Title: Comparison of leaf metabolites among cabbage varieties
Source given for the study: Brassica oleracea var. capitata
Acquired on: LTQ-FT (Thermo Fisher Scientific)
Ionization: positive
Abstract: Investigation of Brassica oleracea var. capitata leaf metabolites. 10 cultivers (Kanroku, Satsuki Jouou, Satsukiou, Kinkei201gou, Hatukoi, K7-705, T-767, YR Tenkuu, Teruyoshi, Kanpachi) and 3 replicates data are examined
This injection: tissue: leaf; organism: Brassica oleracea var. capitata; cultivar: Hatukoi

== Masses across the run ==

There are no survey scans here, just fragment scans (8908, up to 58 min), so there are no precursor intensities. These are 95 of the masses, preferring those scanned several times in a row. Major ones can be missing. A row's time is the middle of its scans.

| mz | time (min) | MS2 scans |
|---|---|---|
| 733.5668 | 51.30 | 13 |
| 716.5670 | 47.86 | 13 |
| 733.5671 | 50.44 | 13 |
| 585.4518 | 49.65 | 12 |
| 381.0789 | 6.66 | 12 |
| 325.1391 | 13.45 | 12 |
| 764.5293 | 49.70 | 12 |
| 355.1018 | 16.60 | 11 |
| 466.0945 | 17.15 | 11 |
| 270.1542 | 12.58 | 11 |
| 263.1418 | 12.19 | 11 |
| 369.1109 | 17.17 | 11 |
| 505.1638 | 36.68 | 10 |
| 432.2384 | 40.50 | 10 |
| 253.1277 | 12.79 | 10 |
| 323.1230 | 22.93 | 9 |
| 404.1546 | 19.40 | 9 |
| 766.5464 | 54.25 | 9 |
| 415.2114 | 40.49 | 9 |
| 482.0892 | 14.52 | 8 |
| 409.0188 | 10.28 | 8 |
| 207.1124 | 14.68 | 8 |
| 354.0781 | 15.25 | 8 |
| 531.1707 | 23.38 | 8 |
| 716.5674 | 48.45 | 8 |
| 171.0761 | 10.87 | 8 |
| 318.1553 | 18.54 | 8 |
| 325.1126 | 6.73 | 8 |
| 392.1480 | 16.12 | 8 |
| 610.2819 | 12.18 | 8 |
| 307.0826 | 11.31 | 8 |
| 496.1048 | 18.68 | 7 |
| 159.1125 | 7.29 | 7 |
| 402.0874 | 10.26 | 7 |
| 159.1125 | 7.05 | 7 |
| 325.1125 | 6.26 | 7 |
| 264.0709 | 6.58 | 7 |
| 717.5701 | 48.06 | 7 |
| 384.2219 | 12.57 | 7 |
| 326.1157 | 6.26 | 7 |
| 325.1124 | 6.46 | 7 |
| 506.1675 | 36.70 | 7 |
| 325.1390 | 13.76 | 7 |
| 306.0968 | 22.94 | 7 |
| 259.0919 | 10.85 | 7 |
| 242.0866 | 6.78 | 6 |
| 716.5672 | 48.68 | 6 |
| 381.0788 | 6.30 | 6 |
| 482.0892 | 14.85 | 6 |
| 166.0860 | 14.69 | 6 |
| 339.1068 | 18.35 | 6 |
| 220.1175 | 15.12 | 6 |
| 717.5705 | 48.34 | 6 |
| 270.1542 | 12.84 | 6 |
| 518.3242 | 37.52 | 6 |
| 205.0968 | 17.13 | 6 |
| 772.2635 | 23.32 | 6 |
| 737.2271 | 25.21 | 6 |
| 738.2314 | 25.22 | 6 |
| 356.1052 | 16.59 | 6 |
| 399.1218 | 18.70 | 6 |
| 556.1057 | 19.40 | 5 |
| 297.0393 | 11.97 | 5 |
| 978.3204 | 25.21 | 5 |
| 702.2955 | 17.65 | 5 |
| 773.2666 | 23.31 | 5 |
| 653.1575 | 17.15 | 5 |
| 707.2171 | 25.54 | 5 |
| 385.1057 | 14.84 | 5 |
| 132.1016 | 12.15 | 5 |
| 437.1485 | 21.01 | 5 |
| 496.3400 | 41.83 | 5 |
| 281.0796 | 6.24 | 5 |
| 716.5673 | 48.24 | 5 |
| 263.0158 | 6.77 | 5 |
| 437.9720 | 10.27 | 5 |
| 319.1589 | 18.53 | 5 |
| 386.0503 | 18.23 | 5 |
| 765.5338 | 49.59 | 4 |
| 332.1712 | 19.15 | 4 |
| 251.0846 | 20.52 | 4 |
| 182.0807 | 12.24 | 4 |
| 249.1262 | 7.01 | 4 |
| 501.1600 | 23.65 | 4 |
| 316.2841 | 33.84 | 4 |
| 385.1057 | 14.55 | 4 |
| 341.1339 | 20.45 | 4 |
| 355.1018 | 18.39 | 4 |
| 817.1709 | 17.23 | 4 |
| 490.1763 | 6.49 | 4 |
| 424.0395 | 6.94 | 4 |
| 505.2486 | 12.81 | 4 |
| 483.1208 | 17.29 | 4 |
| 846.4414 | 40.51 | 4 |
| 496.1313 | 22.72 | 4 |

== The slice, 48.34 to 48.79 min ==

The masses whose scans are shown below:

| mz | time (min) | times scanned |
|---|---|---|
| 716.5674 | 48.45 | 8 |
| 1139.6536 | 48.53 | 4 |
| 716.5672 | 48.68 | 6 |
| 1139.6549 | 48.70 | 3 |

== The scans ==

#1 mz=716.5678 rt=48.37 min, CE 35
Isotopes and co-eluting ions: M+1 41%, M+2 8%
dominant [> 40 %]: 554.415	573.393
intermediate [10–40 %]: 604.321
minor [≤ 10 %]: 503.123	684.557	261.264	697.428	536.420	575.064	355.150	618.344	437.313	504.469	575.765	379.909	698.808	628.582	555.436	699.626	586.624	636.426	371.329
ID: Best ion formula, uncertain: C40H78NO9+. A better scan would help confirm this.

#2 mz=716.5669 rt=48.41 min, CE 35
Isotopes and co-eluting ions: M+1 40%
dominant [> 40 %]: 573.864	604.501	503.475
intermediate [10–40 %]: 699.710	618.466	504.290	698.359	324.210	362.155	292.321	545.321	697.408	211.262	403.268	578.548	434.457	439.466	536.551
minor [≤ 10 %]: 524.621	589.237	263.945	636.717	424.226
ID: Best ion formula, uncertain: C40H78NO9+. A better scan would help confirm this. Much of the strong signal is not assigned to this ion.

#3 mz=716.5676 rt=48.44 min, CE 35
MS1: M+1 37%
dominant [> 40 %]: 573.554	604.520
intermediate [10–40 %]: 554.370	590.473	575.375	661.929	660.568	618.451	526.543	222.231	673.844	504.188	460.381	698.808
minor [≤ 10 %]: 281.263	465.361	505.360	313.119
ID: Best ion formula, uncertain: C40H78NO9+. A better scan would help confirm this.

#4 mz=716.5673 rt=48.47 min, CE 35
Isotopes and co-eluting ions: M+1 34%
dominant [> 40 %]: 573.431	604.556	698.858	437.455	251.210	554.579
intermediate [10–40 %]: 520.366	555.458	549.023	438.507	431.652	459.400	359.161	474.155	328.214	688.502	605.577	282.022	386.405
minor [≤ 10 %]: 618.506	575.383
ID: Best ion formula, uncertain: C40H78NO9+. A better scan would help confirm this. Estimated probability 0.69.
Peaks: 618.506: C38H68NO5+; 604.556: C35H74NO6+; 573.431: C32H61O8+; 555.458: C33H63O6+; 459.400: C27H55O5+; 438.507: C30H64N+; 328.214: C17H30NO5+

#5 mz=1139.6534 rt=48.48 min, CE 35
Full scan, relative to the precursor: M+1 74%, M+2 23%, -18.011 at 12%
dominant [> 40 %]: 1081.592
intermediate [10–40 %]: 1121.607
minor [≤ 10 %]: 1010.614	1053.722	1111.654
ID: Likely Aureobasidin A, CCC(C)C1NC(=O)C2CCCN2C(=O)C(Cc2ccccc2)N(C)C(=O)C(Cc2ccccc2)NC(=O)C(C(C)C)N(C)C(=O)C(C(C)CC)OC(=O)C(C(C)(C)O)N(C)C(=O)C(CC(C)C)NC(=O)C(C(C)C)N(C)C1=O or a close isomer (C60H92N8O11, [M+K]+). Another ion of the same compound would help confirm this. Estimated probability 0.76.
Peaks: 1081.592: C58H86KN6O11+ loss of C2H6N2

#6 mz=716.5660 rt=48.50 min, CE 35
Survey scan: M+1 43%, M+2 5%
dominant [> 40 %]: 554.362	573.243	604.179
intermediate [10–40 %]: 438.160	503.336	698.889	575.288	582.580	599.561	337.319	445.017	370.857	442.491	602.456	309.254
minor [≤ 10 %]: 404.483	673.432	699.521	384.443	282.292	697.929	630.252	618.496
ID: Best ion formula, uncertain: C40H78NO9+. A better scan would help confirm this. Much of the strong signal is not assigned to this ion.

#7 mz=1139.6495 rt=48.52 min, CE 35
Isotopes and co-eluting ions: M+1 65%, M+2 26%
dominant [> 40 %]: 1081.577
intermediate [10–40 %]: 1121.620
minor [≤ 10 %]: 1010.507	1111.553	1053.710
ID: Likely Aureobasidin A, CCC(C)C1NC(=O)C2CCCN2C(=O)C(Cc2ccccc2)N(C)C(=O)C(Cc2ccccc2)NC(=O)C(C(C)C)N(C)C(=O)C(C(C)CC)OC(=O)C(C(C)(C)O)N(C)C(=O)C(CC(C)C)NC(=O)C(C(C)C)N(C)C1=O or a close isomer (C60H92N8O11, [M+K]+). Another ion of the same compound would help confirm this. Estimated probability 0.75.
Peaks: 1081.577: C56H82KN8O11+ loss of C4H10; 1010.507: C52H73KN7O11+

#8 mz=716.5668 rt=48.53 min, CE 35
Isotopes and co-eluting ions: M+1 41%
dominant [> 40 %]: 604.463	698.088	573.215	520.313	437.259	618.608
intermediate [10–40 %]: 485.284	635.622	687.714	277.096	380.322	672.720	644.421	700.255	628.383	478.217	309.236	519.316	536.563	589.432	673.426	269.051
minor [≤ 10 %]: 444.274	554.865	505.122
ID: Best ion formula, uncertain: C40H78NO9+. A better scan would help confirm this. Much of the strong signal is not assigned to this ion.

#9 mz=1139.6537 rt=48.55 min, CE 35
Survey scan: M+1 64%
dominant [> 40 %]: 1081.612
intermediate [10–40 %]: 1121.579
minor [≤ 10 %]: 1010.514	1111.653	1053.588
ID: [M+K]+ of C60H92N8O11; a weak lead is Aureobasidin A, CCC(C)C1NC(=O)C2CCCN2C(=O)C(Cc2ccccc2)N(C)C(=O)C(Cc2ccccc2)NC(=O)C(C(C)C)N(C)C(=O)C(C(C)CC)OC(=O)C(C(C)(C)O)N(C)C(=O)C(CC(C)C)NC(=O)C(C(C)C)N(C)C1=O or something close to it. Another ion of the same compound would help confirm this. Estimated probability 0.51.
Peaks: 1081.612: C57H86KN8O10+ loss of C3H6O

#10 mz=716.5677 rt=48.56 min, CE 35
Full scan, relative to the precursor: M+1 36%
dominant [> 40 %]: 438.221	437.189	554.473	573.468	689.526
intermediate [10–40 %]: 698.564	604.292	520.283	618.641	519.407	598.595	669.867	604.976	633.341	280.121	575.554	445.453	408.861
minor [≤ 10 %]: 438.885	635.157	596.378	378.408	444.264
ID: Best ion formula, uncertain: C40H78NO9+. A better scan would help confirm this. Much of the strong signal is not assigned to this ion.

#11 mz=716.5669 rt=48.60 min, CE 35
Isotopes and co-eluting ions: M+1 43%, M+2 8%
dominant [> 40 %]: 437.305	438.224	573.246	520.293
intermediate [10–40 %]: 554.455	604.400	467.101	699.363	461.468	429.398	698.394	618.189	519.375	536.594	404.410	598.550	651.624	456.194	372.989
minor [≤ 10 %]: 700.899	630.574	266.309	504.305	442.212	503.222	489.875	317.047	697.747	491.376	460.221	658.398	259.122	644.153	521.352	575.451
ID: Best ion formula, uncertain: C40H78NO9+. A better scan would help confirm this. Much of the strong signal is not assigned to this ion.

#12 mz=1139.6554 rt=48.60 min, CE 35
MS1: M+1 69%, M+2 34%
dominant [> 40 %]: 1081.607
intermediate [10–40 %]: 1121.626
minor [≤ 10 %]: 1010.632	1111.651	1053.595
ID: [M+K]+ of C60H92N8O11; a weak lead is Aureobasidin A, CCC(C)C1NC(=O)C2CCCN2C(=O)C(Cc2ccccc2)N(C)C(=O)C(Cc2ccccc2)NC(=O)C(C(C)C)N(C)C(=O)C(C(C)CC)OC(=O)C(C(C)(C)O)N(C)C(=O)C(CC(C)C)NC(=O)C(C(C)C)N(C)C1=O or something close to it. Another ion of the same compound would help confirm this. Estimated probability 0.62.

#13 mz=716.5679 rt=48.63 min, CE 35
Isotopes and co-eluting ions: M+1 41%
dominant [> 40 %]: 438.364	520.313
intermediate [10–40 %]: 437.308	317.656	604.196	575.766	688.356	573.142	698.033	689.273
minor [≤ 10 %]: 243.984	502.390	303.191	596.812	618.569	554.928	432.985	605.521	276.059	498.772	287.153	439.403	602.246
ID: Best ion formula, uncertain: C40H78NO9+. A better scan would help confirm this. Much of the strong signal is not assigned to this ion.

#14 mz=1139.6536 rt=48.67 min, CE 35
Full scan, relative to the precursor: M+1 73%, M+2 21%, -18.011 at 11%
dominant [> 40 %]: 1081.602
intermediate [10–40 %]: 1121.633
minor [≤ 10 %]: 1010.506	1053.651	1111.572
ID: Likely Aureobasidin A, CCC(C)C1NC(=O)C2CCCN2C(=O)C(Cc2ccccc2)N(C)C(=O)C(Cc2ccccc2)NC(=O)C(C(C)C)N(C)C(=O)C(C(C)CC)OC(=O)C(C(C)(C)O)N(C)C(=O)C(CC(C)C)NC(=O)C(C(C)C)N(C)C1=O or a close isomer (C60H92N8O11, [M+K]+). Another ion of the same compound would help confirm this. Estimated probability 0.77.
Peaks: 1121.633: C60H90KN8O10+ loss of H2O; 1010.506: C52H73KN7O11+

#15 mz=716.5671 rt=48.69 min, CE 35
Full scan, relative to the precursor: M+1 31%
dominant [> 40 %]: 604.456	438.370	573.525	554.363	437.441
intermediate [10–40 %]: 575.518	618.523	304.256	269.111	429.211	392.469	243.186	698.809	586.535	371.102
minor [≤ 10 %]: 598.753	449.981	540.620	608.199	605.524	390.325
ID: Best ion formula, uncertain: C40H78NO9+. A better scan would help confirm this. Estimated probability 0.71.
Peaks: 573.525: C38H69O3+

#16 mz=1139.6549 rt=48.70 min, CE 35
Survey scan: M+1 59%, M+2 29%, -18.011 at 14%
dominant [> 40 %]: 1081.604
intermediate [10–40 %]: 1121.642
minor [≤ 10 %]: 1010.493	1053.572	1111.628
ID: Likely Aureobasidin A, CCC(C)C1NC(=O)C2CCCN2C(=O)C(Cc2ccccc2)N(C)C(=O)C(Cc2ccccc2)NC(=O)C(C(C)C)N(C)C(=O)C(C(C)CC)OC(=O)C(C(C)(C)O)N(C)C(=O)C(CC(C)C)NC(=O)C(C(C)C)N(C)C1=O or a close isomer (C60H92N8O11, [M+K]+). Another ion of the same compound would help confirm this. Estimated probability 0.76.
Peaks: 1121.642: C60H90KN8O10+ loss of H2O

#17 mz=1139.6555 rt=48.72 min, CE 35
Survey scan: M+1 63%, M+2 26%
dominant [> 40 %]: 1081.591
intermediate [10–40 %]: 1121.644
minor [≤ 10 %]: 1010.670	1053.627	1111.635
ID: Likely Aureobasidin A, CCC(C)C1NC(=O)C2CCCN2C(=O)C(Cc2ccccc2)N(C)C(=O)C(Cc2ccccc2)NC(=O)C(C(C)C)N(C)C(=O)C(C(C)CC)OC(=O)C(C(C)(C)O)N(C)C(=O)C(CC(C)C)NC(=O)C(C(C)C)N(C)C1=O or a close isomer (C60H92N8O11, [M+K]+). Another ion of the same compound would help confirm this. Estimated probability 0.74.
Peaks: 1121.644: C60H90KN8O10+ loss of H2O; 1081.591: C58H86KN6O11+ loss of C2H6N2

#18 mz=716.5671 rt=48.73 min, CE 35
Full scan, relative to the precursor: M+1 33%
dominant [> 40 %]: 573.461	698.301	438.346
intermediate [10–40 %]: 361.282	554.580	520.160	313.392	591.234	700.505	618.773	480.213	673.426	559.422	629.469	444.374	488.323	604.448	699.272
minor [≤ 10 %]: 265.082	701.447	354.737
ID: Best ion formula, uncertain: C40H78NO9+. A better scan would help confirm this. Much of the strong signal is not assigned to this ion.

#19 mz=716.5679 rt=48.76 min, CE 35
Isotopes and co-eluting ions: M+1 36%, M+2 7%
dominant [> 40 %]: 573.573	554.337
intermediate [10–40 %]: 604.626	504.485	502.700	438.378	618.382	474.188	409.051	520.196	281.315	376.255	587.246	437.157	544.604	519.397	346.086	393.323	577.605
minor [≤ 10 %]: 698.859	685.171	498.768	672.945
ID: Best ion formula, uncertain: C40H78NO9+. A better scan would help confirm this. Much of the strong signal is not assigned to this ion.

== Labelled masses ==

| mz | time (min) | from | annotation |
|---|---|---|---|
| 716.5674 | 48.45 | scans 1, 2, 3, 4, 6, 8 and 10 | tentatively C40H78NO9+ |
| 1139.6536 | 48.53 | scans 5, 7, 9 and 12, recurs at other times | likely Aureobasidin A or an isomer, C60H92N8O11 [M+K]+ (perhaps background, or a peak's tail) |
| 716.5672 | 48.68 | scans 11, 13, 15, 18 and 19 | tentatively C40H78NO9+ (the spectrum may be mixed) |
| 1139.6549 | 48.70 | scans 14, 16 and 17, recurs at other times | likely Aureobasidin A or an isomer, C60H92N8O11 [M+K]+ (perhaps background, or a peak's tail) |